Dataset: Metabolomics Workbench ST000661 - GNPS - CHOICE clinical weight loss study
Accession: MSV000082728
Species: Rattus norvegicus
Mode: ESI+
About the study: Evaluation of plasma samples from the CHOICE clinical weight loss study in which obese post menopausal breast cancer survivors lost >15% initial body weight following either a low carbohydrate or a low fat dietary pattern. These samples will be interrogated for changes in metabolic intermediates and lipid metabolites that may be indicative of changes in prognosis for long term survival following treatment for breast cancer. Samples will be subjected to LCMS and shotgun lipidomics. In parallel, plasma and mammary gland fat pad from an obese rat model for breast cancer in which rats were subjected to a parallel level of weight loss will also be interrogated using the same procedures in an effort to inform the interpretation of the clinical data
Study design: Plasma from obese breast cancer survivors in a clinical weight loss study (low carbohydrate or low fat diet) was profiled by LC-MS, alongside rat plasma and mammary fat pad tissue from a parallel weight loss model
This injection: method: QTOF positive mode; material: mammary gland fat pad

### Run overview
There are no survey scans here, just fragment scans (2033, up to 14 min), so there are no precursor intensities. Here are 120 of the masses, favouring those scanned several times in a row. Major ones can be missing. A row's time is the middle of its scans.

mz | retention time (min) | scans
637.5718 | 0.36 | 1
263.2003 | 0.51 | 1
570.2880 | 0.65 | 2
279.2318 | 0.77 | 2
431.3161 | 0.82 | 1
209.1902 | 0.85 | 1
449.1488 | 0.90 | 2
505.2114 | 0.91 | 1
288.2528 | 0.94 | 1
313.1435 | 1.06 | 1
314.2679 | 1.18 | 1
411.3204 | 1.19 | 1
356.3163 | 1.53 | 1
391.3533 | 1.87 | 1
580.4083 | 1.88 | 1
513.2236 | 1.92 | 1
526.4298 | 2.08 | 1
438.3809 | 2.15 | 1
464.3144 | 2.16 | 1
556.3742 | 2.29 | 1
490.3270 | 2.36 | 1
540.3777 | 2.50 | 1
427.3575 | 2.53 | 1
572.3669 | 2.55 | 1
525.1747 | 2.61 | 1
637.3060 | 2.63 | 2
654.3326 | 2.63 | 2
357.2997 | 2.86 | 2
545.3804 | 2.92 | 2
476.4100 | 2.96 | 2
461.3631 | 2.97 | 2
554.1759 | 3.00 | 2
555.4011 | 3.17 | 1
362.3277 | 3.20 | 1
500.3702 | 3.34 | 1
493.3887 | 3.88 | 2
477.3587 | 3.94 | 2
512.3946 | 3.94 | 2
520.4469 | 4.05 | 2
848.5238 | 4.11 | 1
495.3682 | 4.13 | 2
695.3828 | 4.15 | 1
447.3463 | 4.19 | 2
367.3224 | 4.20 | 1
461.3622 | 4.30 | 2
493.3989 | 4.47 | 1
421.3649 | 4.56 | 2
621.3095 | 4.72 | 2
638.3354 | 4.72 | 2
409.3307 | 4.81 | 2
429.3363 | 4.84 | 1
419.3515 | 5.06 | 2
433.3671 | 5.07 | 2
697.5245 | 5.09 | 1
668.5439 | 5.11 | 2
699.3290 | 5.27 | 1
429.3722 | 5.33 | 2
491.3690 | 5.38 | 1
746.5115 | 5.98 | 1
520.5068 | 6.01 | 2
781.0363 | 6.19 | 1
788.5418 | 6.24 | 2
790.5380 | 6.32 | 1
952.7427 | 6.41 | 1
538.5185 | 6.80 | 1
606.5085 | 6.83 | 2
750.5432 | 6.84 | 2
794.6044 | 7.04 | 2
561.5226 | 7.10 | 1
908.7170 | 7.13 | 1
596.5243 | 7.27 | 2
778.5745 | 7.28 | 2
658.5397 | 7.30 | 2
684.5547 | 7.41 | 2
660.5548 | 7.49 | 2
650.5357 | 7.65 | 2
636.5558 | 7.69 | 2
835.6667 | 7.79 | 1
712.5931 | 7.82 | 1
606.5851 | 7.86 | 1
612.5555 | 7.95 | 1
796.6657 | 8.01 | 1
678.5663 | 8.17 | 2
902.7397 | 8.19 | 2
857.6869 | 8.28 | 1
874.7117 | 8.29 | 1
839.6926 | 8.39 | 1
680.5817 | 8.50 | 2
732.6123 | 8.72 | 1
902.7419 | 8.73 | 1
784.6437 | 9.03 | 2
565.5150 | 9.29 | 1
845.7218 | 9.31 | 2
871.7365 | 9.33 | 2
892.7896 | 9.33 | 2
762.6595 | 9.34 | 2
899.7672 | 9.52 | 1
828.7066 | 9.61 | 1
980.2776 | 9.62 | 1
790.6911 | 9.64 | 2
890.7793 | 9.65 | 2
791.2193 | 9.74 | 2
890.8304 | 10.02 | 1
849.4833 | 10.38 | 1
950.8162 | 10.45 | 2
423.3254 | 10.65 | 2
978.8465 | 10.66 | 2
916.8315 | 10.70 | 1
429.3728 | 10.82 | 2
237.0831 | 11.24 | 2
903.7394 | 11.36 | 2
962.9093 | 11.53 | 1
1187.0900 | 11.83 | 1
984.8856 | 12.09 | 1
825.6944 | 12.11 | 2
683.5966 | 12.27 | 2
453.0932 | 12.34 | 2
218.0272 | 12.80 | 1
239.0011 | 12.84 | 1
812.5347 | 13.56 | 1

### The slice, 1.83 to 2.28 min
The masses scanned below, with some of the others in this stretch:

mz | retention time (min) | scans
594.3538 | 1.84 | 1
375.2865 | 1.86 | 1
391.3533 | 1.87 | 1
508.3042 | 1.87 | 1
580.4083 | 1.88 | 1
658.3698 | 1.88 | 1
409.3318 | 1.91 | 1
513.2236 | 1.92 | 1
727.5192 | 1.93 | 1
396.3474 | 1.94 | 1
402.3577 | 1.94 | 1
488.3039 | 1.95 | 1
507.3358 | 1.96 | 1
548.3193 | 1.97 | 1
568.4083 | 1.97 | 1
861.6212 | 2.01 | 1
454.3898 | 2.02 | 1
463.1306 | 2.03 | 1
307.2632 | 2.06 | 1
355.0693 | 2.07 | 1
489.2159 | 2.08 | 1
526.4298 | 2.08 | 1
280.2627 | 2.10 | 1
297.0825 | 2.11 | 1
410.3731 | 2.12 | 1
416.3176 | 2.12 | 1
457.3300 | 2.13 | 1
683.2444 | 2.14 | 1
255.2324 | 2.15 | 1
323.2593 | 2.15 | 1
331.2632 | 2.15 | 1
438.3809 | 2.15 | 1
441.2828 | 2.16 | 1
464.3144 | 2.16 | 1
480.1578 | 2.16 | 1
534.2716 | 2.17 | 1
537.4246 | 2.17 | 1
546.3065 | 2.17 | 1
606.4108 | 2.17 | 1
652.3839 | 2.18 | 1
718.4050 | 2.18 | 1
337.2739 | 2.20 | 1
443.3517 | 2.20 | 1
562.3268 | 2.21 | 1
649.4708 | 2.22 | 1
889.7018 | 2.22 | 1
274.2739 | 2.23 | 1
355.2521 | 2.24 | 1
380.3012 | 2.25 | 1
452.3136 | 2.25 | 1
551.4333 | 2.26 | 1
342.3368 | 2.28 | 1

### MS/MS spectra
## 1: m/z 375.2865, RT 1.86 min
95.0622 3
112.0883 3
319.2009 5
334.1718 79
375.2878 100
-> Ion formula C22H40NaO3+; adduct and structure open. Another ion of the same compound would help confirm this.

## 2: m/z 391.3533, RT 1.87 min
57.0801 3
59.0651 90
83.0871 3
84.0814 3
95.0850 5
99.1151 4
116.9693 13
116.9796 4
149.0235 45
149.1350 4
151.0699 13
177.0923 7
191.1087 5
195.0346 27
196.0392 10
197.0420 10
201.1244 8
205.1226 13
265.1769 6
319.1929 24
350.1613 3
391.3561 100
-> Ion formula C21H47N2O4+; adduct and structure open. Another ion of the same compound would help confirm this.

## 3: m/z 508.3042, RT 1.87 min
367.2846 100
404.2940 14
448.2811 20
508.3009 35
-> Probably PE 19:1, C24H46NO8P, as [M+H]+.
Assigned peaks:
  508.3009 = C24H47NO8P+ (precursor)
  448.2811 = C22H43NO6P+ loss of C2H4O2
  404.2940 = C21H43NO4P+
  367.2846 = C22H39O4+

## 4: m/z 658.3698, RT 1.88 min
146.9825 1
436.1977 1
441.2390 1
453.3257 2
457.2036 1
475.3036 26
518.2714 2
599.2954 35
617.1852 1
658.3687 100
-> Ion formula probably C31H58NNaO10P+.
Assigned peaks:
  658.3687 = C31H58NNaO10P+ (precursor)
  599.2954 = C28H49NaO10P+ loss of C3H9N

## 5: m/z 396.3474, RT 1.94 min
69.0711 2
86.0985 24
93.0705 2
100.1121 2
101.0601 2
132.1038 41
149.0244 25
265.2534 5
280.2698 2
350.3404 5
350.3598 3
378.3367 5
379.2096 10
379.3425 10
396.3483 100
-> Precursor loses H2O to 378.3367. Small ions: 69.0711 C5H9+.

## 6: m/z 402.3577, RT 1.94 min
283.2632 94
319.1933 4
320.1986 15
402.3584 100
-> Ion formula probably C23H48NO4+. This scan alone may not settle the call.
Assigned peaks:
  402.3584 = C23H48NO4+ (precursor)
  283.2632 = C18H35O2+

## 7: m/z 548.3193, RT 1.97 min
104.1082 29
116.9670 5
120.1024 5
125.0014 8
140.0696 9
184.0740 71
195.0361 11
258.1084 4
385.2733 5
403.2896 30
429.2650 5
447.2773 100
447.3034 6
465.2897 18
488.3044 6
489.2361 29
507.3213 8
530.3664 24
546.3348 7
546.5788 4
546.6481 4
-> Small ions: 120.1024 C5H14NO2+, 104.1082 C5H14NO+.

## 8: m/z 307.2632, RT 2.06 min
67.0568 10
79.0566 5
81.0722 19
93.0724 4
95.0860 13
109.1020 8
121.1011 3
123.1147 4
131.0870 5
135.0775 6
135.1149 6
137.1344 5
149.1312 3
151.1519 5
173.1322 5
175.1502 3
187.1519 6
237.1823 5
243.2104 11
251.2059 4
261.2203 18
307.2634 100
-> Ion formula C20H35O2+; adduct and structure open. This scan alone may not settle the call.

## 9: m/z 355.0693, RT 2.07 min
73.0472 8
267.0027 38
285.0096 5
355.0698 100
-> Likely siloxane background ion.

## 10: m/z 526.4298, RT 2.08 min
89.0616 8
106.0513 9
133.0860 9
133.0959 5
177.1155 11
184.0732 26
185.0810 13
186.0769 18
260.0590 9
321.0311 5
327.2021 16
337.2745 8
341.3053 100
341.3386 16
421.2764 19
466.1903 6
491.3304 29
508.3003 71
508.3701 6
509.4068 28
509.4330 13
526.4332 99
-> Ion formula probably C27H60NO8+. The call may need more than this one scan.

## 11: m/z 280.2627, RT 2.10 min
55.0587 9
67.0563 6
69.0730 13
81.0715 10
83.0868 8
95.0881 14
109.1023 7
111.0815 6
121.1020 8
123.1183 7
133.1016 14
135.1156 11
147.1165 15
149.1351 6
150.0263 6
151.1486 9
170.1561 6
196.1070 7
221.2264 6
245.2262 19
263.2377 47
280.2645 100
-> Ion formula C18H34NO+; adduct and structure open.
Assigned peaks:
  280.2645 = C18H34NO+ (precursor)
  263.2377 = C18H31O+ loss of NH3
  245.2262 = C18H29+ loss of H2O + NH3
  221.2264 = C16H29+ loss of C2H5NO
  151.1486 = C11H19+
  147.1165 = C11H15+
  133.1016 = C10H13+
  121.1020 = C9H13+
  111.0815 = C7H11O+
  109.1023 = C8H13+

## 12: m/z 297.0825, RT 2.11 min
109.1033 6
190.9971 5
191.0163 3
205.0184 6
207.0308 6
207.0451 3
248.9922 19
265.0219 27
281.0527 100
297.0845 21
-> Likely siloxane background ion.

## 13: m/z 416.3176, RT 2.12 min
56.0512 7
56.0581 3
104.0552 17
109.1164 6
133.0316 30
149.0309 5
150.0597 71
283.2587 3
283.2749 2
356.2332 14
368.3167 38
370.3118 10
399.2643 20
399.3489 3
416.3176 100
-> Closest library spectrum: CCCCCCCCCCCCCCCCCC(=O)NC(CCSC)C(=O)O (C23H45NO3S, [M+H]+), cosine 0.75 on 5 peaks; too weak to name it. Candidate ion formulas, none certain: C23H46NO3S+, score 0.66. If right, neutral C23H45NO3S, [M+H]+. Assuming C23H46NO3S+: peaks explained: 368.3167 C22H42NO3+, 150.0597 C5H12NO2S+, 133.0316 C5H9O2S+. Precursor loses CH4S to 368.3167.

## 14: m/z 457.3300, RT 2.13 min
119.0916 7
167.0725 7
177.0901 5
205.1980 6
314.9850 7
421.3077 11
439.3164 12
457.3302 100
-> Ion formula probably C29H45O4+. This scan alone may not settle the call.

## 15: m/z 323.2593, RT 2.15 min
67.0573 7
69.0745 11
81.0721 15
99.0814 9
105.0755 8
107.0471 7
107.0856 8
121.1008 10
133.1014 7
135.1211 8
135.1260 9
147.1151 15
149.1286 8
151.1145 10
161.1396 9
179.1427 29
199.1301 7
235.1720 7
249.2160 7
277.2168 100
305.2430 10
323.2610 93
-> Ion formula probably C20H35O3+.
Assigned peaks:
  323.2610 = C20H35O3+ (precursor)
  277.2168 = C18H29O2+ loss of C2H6O
  179.1427 = C12H19O+
  133.1014 = C10H13+
  121.1008 = C9H13+
  107.0856 = C8H11+
  99.0814 = C6H11O+

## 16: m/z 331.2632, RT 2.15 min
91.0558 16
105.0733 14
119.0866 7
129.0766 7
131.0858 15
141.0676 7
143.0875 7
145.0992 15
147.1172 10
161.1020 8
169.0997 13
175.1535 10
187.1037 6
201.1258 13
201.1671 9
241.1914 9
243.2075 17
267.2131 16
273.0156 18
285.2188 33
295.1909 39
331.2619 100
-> Ion formula C22H35O2+; adduct and structure open.

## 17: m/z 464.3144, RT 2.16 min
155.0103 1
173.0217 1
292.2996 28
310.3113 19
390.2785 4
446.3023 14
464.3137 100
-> [M+H]+ of LPE O-18:2, C23H46NO6P.
Assigned peaks:
  464.3137 = C23H47NO6P+ (precursor)
  446.3023 = C23H45NO5P+ loss of H2O
  390.2785 = C20H41NO4P+ loss of C3H6O2
  310.3113 = C20H40NO+
  292.2996 = C20H38N+

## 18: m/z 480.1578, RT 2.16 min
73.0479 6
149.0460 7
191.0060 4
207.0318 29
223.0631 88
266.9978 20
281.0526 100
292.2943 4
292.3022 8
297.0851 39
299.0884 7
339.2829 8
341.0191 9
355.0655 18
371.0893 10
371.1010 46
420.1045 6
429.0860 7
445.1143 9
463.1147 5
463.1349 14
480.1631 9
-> Likely siloxane background ion.

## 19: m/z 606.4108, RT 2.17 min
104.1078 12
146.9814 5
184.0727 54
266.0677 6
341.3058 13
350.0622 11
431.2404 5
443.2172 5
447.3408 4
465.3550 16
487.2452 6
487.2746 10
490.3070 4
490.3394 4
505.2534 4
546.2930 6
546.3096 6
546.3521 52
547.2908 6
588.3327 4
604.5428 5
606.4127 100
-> Likely formula C31H60NO8P ([M+H]+, ion C31H61NO8P+).

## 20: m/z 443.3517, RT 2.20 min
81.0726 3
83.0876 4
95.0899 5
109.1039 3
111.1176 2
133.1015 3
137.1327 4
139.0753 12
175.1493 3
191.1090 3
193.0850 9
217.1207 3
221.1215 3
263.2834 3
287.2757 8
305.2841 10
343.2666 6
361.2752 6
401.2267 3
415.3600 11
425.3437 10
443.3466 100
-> Candidate ion formulas, none certain: C29H47O3+, score 0.95. Assuming C29H47O3+: assigned ions: 425.3437 C29H45O2+, 415.3600 C28H47O2+, 361.2752 C23H37O3+, 305.2841 C21H37O+, 287.2757 C21H35+, 175.1493 C13H19+, 139.0753 C8H11O2+, 137.1327 C10H17+, 133.1015 C10H13+, 111.1176 C8H15+. Precursor loses H2O to 425.3437, CO to 415.3600.

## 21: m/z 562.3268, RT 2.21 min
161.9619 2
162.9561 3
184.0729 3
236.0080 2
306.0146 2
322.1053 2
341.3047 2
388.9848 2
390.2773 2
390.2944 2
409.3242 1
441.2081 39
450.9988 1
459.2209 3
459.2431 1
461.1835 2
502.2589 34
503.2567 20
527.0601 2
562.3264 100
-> Ion formula probably C26H54KNO7P+.

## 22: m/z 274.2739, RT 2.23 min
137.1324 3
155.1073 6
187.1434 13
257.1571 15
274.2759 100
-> Ion formula probably C16H36NO2+.

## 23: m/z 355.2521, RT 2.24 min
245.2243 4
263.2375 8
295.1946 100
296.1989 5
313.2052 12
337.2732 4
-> Candidate ion formulas, none certain: C18H35N4OS+, score 0.11. Precursor loses C3H6 to 313.2052.

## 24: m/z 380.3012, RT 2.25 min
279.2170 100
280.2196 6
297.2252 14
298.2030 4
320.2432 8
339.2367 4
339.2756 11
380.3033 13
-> Candidate ion formulas, none certain: C19H42NO6+, score 0.22.

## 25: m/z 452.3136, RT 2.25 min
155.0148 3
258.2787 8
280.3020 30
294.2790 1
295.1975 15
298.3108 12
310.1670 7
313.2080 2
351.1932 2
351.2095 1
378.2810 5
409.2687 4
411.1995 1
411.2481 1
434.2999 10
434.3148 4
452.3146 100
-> Ion formula probably C22H47NO6P+.
Assigned peaks:
  452.3146 = C22H47NO6P+ (precursor)
  351.1932 = C16H32O6P+
  298.3108 = C19H40NO+
  294.2790 = C19H36NO+
  280.3020 = C19H38N+
  258.2787 = C16H36NO+

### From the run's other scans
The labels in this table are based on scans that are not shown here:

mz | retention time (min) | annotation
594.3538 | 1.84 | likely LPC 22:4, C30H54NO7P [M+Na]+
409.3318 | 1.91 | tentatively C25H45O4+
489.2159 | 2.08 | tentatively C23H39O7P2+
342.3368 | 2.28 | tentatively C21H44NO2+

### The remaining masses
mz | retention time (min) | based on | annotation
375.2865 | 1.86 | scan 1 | probably C22H40NaO3+
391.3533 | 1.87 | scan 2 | probably C21H47N2O4+
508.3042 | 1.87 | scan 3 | likely PE 19:1, C24H46NO8P [M+H]+
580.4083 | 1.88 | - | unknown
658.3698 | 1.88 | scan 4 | tentatively C31H58NNaO10P+
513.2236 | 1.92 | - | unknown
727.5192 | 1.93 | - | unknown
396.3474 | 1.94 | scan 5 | unknown
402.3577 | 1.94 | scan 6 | tentatively C23H48NO4+
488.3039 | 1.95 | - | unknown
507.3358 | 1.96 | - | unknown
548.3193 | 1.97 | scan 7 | unknown
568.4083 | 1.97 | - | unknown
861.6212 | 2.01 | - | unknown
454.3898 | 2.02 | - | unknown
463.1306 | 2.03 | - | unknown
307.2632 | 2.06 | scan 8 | probably C20H35O2+
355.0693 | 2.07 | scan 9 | probably a siloxane background ion
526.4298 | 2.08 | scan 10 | tentatively C27H60NO8+
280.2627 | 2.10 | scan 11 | C18H34NO+
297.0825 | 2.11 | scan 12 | probably a siloxane background ion
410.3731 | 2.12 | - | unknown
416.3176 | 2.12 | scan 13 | unknown
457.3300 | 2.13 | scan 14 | tentatively C29H45O4+
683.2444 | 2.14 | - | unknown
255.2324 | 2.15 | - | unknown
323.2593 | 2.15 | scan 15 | tentatively C20H35O3+
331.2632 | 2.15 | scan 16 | probably C22H35O2+
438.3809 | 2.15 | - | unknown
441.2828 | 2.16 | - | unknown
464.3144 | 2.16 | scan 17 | LPE O-18:2, C23H46NO6P [M+H]+
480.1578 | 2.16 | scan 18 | probably a siloxane background ion
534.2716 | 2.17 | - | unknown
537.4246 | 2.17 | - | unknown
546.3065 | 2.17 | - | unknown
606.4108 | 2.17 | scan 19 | probably C31H60NO8P [M+H]+
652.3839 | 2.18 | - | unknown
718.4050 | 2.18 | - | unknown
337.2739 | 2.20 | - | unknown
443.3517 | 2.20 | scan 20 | unknown
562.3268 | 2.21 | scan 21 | tentatively C26H54KNO7P+
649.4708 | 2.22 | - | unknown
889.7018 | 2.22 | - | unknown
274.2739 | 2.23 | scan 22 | tentatively C16H36NO2+
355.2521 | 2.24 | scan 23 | unknown
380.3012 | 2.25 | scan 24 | unknown
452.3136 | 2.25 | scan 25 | tentatively C22H47NO6P+
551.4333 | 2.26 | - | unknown